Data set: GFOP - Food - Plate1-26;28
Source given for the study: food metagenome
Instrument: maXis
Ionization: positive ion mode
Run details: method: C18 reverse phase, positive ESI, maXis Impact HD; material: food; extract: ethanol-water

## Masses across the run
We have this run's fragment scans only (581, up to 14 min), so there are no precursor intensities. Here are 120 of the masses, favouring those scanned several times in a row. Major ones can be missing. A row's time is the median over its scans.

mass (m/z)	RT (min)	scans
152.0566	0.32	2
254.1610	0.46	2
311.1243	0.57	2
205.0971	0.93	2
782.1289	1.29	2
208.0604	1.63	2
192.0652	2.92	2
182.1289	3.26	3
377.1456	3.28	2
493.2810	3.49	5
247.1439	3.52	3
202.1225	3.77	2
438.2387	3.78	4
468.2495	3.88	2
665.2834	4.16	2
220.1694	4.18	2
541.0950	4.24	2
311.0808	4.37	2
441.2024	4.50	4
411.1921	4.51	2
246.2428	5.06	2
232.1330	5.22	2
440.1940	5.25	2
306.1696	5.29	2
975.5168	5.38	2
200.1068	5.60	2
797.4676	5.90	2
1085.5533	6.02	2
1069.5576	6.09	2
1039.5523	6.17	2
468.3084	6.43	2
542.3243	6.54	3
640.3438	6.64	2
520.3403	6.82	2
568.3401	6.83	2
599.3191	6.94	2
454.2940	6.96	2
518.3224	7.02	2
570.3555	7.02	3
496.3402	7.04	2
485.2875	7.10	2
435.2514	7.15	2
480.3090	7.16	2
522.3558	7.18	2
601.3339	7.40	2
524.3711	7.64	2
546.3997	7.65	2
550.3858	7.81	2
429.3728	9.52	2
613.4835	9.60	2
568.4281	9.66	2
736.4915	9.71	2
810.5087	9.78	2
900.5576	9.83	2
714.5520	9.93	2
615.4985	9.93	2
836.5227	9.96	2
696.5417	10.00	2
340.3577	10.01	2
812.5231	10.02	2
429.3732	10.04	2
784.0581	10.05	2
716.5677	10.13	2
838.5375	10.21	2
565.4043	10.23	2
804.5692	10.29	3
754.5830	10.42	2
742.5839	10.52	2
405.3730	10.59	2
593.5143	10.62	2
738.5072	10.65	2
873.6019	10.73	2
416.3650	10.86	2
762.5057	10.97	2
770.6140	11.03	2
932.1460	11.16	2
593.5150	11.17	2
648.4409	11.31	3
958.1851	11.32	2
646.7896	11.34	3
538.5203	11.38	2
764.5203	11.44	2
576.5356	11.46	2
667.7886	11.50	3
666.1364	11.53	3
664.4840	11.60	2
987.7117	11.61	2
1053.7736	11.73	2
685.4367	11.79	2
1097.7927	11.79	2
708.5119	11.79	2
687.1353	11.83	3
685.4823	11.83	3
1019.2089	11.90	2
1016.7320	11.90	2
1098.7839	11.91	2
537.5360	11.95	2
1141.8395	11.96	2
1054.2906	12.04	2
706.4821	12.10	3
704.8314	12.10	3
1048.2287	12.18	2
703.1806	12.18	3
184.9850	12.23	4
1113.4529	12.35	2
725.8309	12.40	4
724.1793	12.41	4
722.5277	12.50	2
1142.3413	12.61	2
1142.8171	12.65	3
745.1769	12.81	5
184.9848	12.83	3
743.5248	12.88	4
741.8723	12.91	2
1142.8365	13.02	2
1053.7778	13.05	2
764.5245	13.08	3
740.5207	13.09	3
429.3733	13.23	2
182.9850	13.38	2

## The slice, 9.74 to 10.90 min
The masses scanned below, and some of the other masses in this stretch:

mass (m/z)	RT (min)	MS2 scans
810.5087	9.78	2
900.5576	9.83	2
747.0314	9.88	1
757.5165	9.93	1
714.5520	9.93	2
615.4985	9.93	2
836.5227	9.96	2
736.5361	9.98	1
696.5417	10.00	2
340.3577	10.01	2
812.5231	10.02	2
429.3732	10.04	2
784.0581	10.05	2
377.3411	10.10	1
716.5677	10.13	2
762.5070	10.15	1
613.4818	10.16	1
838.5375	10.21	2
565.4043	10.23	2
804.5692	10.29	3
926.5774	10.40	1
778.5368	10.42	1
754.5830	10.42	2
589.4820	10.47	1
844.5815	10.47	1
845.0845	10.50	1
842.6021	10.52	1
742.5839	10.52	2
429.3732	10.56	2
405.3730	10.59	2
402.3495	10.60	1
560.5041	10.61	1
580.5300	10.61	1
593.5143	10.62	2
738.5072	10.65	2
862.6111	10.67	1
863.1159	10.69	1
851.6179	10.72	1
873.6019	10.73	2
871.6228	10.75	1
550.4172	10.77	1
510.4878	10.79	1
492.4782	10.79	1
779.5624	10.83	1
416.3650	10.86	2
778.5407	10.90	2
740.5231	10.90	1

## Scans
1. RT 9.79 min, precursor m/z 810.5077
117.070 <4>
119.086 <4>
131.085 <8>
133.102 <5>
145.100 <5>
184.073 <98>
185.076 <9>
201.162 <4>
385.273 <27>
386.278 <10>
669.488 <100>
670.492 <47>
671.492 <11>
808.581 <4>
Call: Best ion formula, uncertain: C47H73NO8P+. Estimated probability 0.79. Likely class: Glycerophospholipids.
Peak formulas, by exact mass: 117.070 = C9H9+; 131.085 = C10H11+; 133.102 = C10H13+; 145.100 = C11H13+; 184.073 = C5H15NO4P+; 385.273 = C25H37O3+; 669.488 = C45H65O4+

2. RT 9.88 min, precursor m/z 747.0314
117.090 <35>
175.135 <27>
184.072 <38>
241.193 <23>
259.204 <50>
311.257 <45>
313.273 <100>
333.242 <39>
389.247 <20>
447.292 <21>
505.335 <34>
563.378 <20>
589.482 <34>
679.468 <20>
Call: Unassigned.

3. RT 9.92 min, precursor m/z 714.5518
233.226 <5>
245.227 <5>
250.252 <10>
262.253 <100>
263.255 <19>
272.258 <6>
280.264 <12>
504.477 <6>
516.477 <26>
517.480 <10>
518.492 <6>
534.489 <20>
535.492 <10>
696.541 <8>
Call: Tentatively the lipid HexCer 34:2;O3 (C40H75NO9, [M+H]+). Estimated probability 0.53.
Peak formulas, by exact mass: 233.226 = C17H29+; 245.227 = C18H29+; 250.252 = C17H32N+; 262.253 = C18H32N+; 272.258 = C16H34NO2+; 280.264 = C18H34NO+; 504.477 = C33H62NO2+; 516.477 = C34H62NO2+; 518.492 = C34H64NO2+; 534.489 = C34H64NO3+; 696.541 = C40H74NO8+ (loss of H2O)

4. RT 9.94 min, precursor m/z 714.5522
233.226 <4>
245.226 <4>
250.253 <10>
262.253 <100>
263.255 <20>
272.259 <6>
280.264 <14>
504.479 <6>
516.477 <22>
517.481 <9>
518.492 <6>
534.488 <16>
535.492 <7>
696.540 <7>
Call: Tentatively the lipid HexCer 34:2;O3 (C40H75NO9, [M+H]+). Estimated probability 0.53.
Peak formulas, by exact mass: 245.226 = C18H29+; 250.253 = C17H32N+; 262.253 = C18H32N+; 272.259 = C16H34NO2+; 280.264 = C18H34NO+; 504.479 = C33H62NO2+; 516.477 = C34H62NO2+; 518.492 = C34H64NO2+; 534.488 = C34H64NO3+; 696.540 = C40H74NO8+ (loss of H2O)

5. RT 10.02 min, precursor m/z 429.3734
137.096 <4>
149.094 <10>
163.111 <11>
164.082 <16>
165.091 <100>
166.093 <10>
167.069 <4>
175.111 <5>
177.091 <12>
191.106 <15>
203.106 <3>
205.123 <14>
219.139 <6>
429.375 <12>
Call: Ion C29H49O2+, likely [M+H]+ of C29H48O2; structure open. Estimated probability 0.74. Likely class: Prenol lipids.
Peak formulas, by exact mass: 137.096 = C9H13O+; 163.111 = C11H15O+; 165.091 = C10H13O2+; 177.091 = C11H13O2+; 191.106 = C12H15O2+; 429.375 = precursor

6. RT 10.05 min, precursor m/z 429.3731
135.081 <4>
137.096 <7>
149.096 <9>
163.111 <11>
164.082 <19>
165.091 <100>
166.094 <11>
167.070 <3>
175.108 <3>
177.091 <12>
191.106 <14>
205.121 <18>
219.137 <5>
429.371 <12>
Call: Ion C29H49O2+, likely [M+H]+ of C29H48O2; structure open. Estimated probability 0.74. Likely class: Prenol lipids.
Peak formulas, by exact mass: 137.096 = C9H13O+; 149.096 = C10H13O+; 163.111 = C11H15O+; 164.082 = C10H12O2+•; 165.091 = C10H13O2+; 177.091 = C11H13O2+; 191.106 = C12H15O2+; 205.121 = C13H17O2+; 219.137 = C14H19O2+; 429.371 = precursor

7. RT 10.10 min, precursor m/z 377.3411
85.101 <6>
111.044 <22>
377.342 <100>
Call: [M+H]+ of C25H44O2; probably 5-Nonadecylresorcinol, CCCCCCCCCCCCCCCCCCCc1cc(O)cc(O)c1 or a near isomer. Estimated probability 0.75. Likely class: Phenols.
Peak formulas, by exact mass: 85.101 = C6H13+; 111.044 = C6H7O2+; 377.342 = precursor

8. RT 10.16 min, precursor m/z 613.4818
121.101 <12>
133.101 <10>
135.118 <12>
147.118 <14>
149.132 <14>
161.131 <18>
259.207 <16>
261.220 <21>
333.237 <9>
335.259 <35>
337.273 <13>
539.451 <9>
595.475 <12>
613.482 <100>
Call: Composition C39H65O5+; not identified further. This scan alone may not settle the call.

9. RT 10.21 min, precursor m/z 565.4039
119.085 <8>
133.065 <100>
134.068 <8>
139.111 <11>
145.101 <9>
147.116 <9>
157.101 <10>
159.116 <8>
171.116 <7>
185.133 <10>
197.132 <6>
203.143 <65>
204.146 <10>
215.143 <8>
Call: [M+H]+ of C40H52O2, probably Canthaxanthin (Euglenanone), CC(C=CC=C(C)C=CC1=C(C)C(=O)CCC1(C)C)=CC=CC=C(C)C=CC=C(C)C=CC1=C(C)C(=O)CCC1(C)C. Estimated probability 0.73. Likely class: Prenol lipids.
Peak formulas, by exact mass: 119.085 = C9H11+; 133.065 = C9H9O+; 139.111 = C9H15O+ (*C1=C(C)C(=O)CCC1(C)C); 145.101 = C11H13+; 157.101 = C12H13+; 159.116 = C12H15+; 171.116 = C13H15+; 185.133 = C14H17+; 197.132 = C15H17+; 203.143 = C14H19O+ (*C=C(C)C=CC1=C(C)C(=O)CCC1(C)C); 215.143 = C15H19O+
Structure candidates for C40H52O2 [M+H]+, most likely first: Canthaxanthin (Euglenanone), CC(C=CC=C(C)C=CC1=C(C)C(=O)CCC1(C)C)=CC=CC=C(C)C=CC=C(C)C=CC1=C(C)C(=O)CCC1(C)C 0.73; CC(C=CC=C(C)C=CC1=CC(=O)C(C)CC1(C)C)=CC=CC=C(C)C=CC=C(C)C=CC1=C(C)C(=O)CCC1(C)C 0.05; CC(C=CC=C(C)C=CC1=C(C)C(=O)CCC1(C)C)=CC=CC=C(C)C=CC=C(C)C=CC1C=C(C)C(=O)CC1(C)C 0.03; something else 0.19

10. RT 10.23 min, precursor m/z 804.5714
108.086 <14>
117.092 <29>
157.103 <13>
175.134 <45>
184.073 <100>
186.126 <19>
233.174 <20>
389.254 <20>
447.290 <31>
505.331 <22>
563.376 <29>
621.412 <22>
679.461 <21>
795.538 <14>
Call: Best ion formula, uncertain: C43H83NO10P+. This scan alone may not settle the call. Estimated probability 0.72.
Peak formulas, by exact mass: 184.073 = C5H15NO4P+; 233.174 = C12H25O4+; 389.254 = C20H37O7+; 505.331 = C26H50O7P+; 621.412 = C32H62O9P+

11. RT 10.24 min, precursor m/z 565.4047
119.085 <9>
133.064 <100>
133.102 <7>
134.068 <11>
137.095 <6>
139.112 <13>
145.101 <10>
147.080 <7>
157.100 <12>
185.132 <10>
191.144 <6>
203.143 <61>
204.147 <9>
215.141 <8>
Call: [M+H]+ of C40H52O2, probably Canthaxanthin (Euglenanone), CC(C=CC=C(C)C=CC1=C(C)C(=O)CCC1(C)C)=CC=CC=C(C)C=CC=C(C)C=CC1=C(C)C(=O)CCC1(C)C. Estimated probability 0.72. Likely class: Prenol lipids.
Peak formulas, by exact mass: 119.085 = C9H11+; 133.064 = C9H9O+; 133.102 = C10H13+; 137.095 = C9H13O+ (*C1=C(C)C(=O)CCC1(C)C); 139.112 = C9H15O+ (*C1=C(C)C(=O)CCC1(C)C); 145.101 = C11H13+; 147.080 = C10H11O+; 157.100 = C12H13+; 185.132 = C14H17+; 191.144 = C13H19O+; 203.143 = C14H19O+ (*C=C(C)C=CC1=C(C)C(=O)CCC1(C)C)
Structure candidates for C40H52O2 [M+H]+, most likely first: Canthaxanthin (Euglenanone), CC(C=CC=C(C)C=CC1=C(C)C(=O)CCC1(C)C)=CC=CC=C(C)C=CC=C(C)C=CC1=C(C)C(=O)CCC1(C)C 0.72; CC(C=CC=C(C)C=CC1=CC(=O)C(C)CC1(C)C)=CC=CC=C(C)C=CC=C(C)C=CC1=C(C)C(=O)CCC1(C)C 0.05; CC(C=CC=C(C)C=CC1=C(C)C(=O)CCC1(C)C)=CC=CC=C(C)C=CC=C(C)C=CC1C=C(C)C(=O)CC1(C)C 0.03; something else 0.20

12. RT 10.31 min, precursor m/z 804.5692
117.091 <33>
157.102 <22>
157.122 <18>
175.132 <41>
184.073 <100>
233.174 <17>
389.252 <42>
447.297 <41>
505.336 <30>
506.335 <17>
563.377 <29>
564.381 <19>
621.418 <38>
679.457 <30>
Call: Small ions: 157.122 C9H17O2+, 117.091 C6H13O2+.

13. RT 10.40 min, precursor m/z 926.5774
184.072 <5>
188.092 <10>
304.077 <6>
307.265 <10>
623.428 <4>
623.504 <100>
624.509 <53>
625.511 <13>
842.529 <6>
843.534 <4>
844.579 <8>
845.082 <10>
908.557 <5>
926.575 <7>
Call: [M+H]+ of C49H84NO13P; a weak lead is CCC=CCC=CCC=CCC=CCC=CCC=CCCC(=O)OC(COC(=O)CCCCCCCCCCCCCCC)COP(=O)(O)OCCNCC1(O)OCC(O)C(O)C1O or something close to it. Estimated probability 0.55. Likely class: Glycerophospholipids.
Peak formulas, by exact mass: 188.092 = C8H14NO4+; 623.504 = C41H67O4+; 624.509 = C37H71NO4P+; 843.534 = C45H80O12P+ (loss of C4H5NO); 926.575 = precursor

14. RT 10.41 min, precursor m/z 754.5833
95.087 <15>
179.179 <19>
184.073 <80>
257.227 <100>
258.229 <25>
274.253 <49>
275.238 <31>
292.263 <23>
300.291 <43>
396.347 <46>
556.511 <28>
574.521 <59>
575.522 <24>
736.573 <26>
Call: Neutral losses: H2O to 736.573, C6H12O6 to 574.521.

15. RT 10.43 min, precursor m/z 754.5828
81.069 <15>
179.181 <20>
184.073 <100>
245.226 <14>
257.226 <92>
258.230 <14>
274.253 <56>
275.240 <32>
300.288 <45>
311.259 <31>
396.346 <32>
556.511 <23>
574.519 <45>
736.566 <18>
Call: Neutral losses: C6H12O6 to 574.519. Small ions: 81.069 C6H9+.

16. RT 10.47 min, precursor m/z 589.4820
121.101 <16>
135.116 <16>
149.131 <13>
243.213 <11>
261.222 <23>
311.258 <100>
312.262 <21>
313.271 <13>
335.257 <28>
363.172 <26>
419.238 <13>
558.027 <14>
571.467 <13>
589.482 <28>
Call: Ion C37H65O5+, likely [M+H]+ of C37H64O5; structure open. This scan alone may not settle the call. Estimated probability 0.92.
Peak formulas, by exact mass: 121.101 = C9H13+; 135.116 = C10H15+; 261.222 = C18H29O+; 311.258 = C19H35O3+; 335.257 = C21H35O3+; 589.482 = precursor

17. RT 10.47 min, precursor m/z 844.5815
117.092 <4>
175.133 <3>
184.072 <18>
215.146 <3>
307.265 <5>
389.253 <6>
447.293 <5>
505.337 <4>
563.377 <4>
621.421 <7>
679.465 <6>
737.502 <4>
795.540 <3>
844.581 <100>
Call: Best ion formula, uncertain: C49H83NO8P+. This scan alone may not settle the call.

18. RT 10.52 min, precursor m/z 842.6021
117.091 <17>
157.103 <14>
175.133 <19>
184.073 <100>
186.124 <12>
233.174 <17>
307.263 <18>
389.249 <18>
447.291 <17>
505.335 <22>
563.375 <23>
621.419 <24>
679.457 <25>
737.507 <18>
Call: Small ions: 117.091 C6H13O2+.

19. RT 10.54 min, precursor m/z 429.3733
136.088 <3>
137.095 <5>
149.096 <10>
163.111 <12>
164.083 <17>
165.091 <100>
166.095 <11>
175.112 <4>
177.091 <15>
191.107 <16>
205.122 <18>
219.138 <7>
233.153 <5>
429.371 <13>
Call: Ion C29H49O2+, likely [M+H]+ of C29H48O2; structure open. Estimated probability 0.74. Likely class: Prenol lipids.
Peak formulas, by exact mass: 149.096 = C10H13O+; 163.111 = C11H15O+; 164.083 = C10H12O2+•; 165.091 = C10H13O2+; 175.112 = C12H15O+; 177.091 = C11H13O2+; 191.107 = C12H15O2+; 205.122 = C13H17O2+; 219.138 = C14H19O2+; 233.153 = C15H21O2+; 429.371 = precursor

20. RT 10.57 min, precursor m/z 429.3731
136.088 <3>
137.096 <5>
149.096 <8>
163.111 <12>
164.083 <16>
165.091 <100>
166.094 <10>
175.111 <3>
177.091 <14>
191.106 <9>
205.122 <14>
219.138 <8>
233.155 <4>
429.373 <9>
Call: Ion C29H49O2+, likely [M+H]+ of C29H48O2; structure open. Estimated probability 0.74. Likely class: Prenol lipids.
Peak formulas, by exact mass: 137.096 = C9H13O+; 149.096 = C10H13O+; 163.111 = C11H15O+; 164.083 = C10H12O2+•; 165.091 = C10H13O2+; 177.091 = C11H13O2+; 191.106 = C12H15O2+; 205.122 = C13H17O2+; 219.138 = C14H19O2+; 429.373 = precursor

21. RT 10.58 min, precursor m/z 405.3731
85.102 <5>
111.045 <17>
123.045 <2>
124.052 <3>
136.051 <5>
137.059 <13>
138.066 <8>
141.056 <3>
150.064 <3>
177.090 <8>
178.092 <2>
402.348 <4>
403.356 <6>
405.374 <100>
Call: [M+H]+ of C27H48O2; probably 5-henicosylbenzene-1,3-diol, CCCCCCCCCCCCCCCCCCCCCc1cc(O)cc(O)c1 or a near isomer. Estimated probability 0.71. Likely class: Phenols.
Peak formulas, by exact mass: 85.102 = C6H13+; 111.045 = C6H7O2+; 123.045 = C7H7O2+; 124.052 = C7H8O2+•; 137.059 = C8H9O2+; 405.374 = precursor

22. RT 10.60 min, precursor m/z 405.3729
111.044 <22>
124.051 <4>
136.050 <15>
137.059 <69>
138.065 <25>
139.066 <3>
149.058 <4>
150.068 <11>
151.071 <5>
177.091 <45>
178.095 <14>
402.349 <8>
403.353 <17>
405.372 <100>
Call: Composition C27H49O2+; not identified further. This scan alone may not settle the call.

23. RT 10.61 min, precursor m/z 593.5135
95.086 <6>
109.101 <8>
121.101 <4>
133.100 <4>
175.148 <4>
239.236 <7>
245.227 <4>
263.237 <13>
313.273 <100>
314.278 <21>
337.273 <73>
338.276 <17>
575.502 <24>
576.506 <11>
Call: Best ion formula, uncertain: C37H69O5+.
Peak formulas, by exact mass: 109.101 = C8H13+; 175.148 = C13H19+; 239.236 = C16H31O+; 245.227 = C18H29+; 263.237 = C18H31O+; 313.273 = C19H37O3+; 337.273 = C21H37O3+; 575.502 = C37H67O4+ (loss of H2O)

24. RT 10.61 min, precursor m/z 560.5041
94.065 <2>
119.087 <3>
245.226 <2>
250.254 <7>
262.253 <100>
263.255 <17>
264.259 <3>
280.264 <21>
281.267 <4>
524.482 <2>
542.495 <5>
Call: Tentatively the lipid Cer 36:4;O2 (C36H65NO3, [M+H]+). Estimated probability 0.51.
Peak formulas, by exact mass: 250.254 = C17H32N+; 262.253 = C18H32N+; 280.264 = C18H34NO+; 542.495 = C36H64NO2+ (loss of H2O)

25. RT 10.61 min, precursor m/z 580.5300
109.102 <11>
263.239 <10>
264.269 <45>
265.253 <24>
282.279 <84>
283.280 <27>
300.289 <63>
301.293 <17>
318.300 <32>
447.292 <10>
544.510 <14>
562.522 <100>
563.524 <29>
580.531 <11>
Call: Composition C36H70NO4+; not identified further. Estimated probability 1.00.
Peak formulas, by exact mass: 109.102 = C8H13+; 264.269 = C18H34N+; 265.253 = C18H33O+; 282.279 = C18H36NO+; 300.289 = C18H38NO2+; 318.300 = C18H40NO3+; 544.510 = C36H66NO2+ (loss of 2 H2O); 580.531 = precursor

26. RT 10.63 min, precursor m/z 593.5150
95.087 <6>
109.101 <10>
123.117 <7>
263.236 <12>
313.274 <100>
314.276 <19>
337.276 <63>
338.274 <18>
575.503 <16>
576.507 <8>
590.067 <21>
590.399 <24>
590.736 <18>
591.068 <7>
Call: Best ion formula, uncertain: C37H69O5+. This ion alone may not settle the call.

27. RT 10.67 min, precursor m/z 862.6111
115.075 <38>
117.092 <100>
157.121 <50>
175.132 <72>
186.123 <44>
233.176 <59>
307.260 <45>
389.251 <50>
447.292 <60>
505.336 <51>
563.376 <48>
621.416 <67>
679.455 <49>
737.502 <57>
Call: Small ions: 117.092 C6H13O2+, 115.075 C6H11O2+.

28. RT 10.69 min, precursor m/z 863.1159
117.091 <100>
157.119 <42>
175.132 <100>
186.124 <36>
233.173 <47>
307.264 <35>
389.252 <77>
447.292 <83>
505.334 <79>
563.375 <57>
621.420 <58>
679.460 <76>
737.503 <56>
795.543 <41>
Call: Small ions: 117.091 C6H13O2+.

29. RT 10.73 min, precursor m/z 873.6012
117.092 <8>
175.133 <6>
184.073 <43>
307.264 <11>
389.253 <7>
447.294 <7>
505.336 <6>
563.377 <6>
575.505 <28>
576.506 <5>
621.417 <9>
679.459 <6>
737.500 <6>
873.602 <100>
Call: Small ions: 117.092 C6H13O2+.

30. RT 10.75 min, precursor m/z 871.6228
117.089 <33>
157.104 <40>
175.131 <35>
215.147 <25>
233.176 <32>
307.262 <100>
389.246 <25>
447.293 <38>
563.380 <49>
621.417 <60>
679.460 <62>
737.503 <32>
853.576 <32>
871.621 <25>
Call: Not annotated.

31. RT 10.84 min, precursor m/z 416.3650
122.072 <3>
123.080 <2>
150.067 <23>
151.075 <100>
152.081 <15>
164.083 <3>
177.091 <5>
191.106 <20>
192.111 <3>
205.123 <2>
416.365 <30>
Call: Candidate ion formulas, none certain: C24H51NO2P+, score 0.12.

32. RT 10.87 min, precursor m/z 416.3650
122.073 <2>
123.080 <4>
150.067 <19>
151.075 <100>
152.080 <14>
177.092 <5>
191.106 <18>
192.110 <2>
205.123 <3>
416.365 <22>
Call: Candidate ion formulas, none certain: C24H51NO2P+, score 0.10.

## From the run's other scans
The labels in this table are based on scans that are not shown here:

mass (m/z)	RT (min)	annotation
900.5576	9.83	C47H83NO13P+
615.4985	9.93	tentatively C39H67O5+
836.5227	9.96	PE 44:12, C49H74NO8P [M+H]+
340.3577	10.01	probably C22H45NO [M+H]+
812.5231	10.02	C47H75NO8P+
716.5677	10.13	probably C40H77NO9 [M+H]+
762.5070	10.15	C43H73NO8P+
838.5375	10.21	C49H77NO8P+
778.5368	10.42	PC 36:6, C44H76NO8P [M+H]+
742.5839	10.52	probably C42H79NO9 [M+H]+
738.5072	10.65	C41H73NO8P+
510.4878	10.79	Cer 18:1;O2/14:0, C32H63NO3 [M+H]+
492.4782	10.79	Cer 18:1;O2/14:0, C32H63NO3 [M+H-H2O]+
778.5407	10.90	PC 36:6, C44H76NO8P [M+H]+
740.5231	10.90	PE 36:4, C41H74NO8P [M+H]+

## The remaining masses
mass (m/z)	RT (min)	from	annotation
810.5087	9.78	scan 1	tentatively C47H73NO8P+
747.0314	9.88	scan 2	no label
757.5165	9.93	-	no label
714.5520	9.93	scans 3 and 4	tentatively HexCer 34:2;O3, C40H75NO9 [M+H]+
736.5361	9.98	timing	probably [M+Na]+ of the molecule that gives 714.5520 (tentatively HexCer 34:2;O3)
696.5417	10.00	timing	probably [M+H-H2O]+ of the molecule that gives 714.5520 (tentatively HexCer 34:2;O3)
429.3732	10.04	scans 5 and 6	probably C29H48O2 [M+H]+
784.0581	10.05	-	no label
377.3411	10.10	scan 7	likely 5-Nonadecylresorcinol or an isomer, C25H44O2 [M+H]+
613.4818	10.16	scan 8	probably C39H65O5+
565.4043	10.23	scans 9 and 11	likely Canthaxanthin (Euglenanone), C40H52O2 [M+H]+
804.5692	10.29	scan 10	tentatively C43H83NO10P+
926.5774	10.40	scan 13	tentatively CCC=CCC=CCC=CCC=CCC=CCC=CCCC(=O)OC(COC(=O)CCCCCCCCCCCCCCC)COP(=O)(O)OCCNCC1(O)OCC(O)C(O)C1O or an isomer, C49H84NO13P [M+H]+
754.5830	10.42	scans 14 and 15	no label
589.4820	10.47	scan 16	probably C37H64O5 [M+H]+
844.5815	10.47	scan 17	tentatively C49H83NO8P+
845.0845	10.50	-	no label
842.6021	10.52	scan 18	no label
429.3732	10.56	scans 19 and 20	probably C29H48O2 [M+H]+
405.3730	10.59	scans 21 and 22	likely 5-henicosylbenzene-1,3-diol or an isomer, C27H48O2 [M+H]+
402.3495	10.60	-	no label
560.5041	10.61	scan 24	tentatively Cer 36:4;O2, C36H65NO3 [M+H]+
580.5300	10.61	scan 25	C36H70NO4+
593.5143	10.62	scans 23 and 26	tentatively C37H69O5+
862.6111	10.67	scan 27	no label
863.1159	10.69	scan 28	no label
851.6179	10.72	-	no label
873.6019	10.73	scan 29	no label
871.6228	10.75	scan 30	no label
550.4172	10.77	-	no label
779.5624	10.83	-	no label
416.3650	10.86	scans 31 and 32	no label

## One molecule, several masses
- At 9.93 min, 3 masses probably come from one molecule, tentatively HexCer 34:2;O3 (C40H75NO9): 714.5520 [M+H]+, 736.5361 [M+Na]+ and 696.5417 [M+H-H2O]+.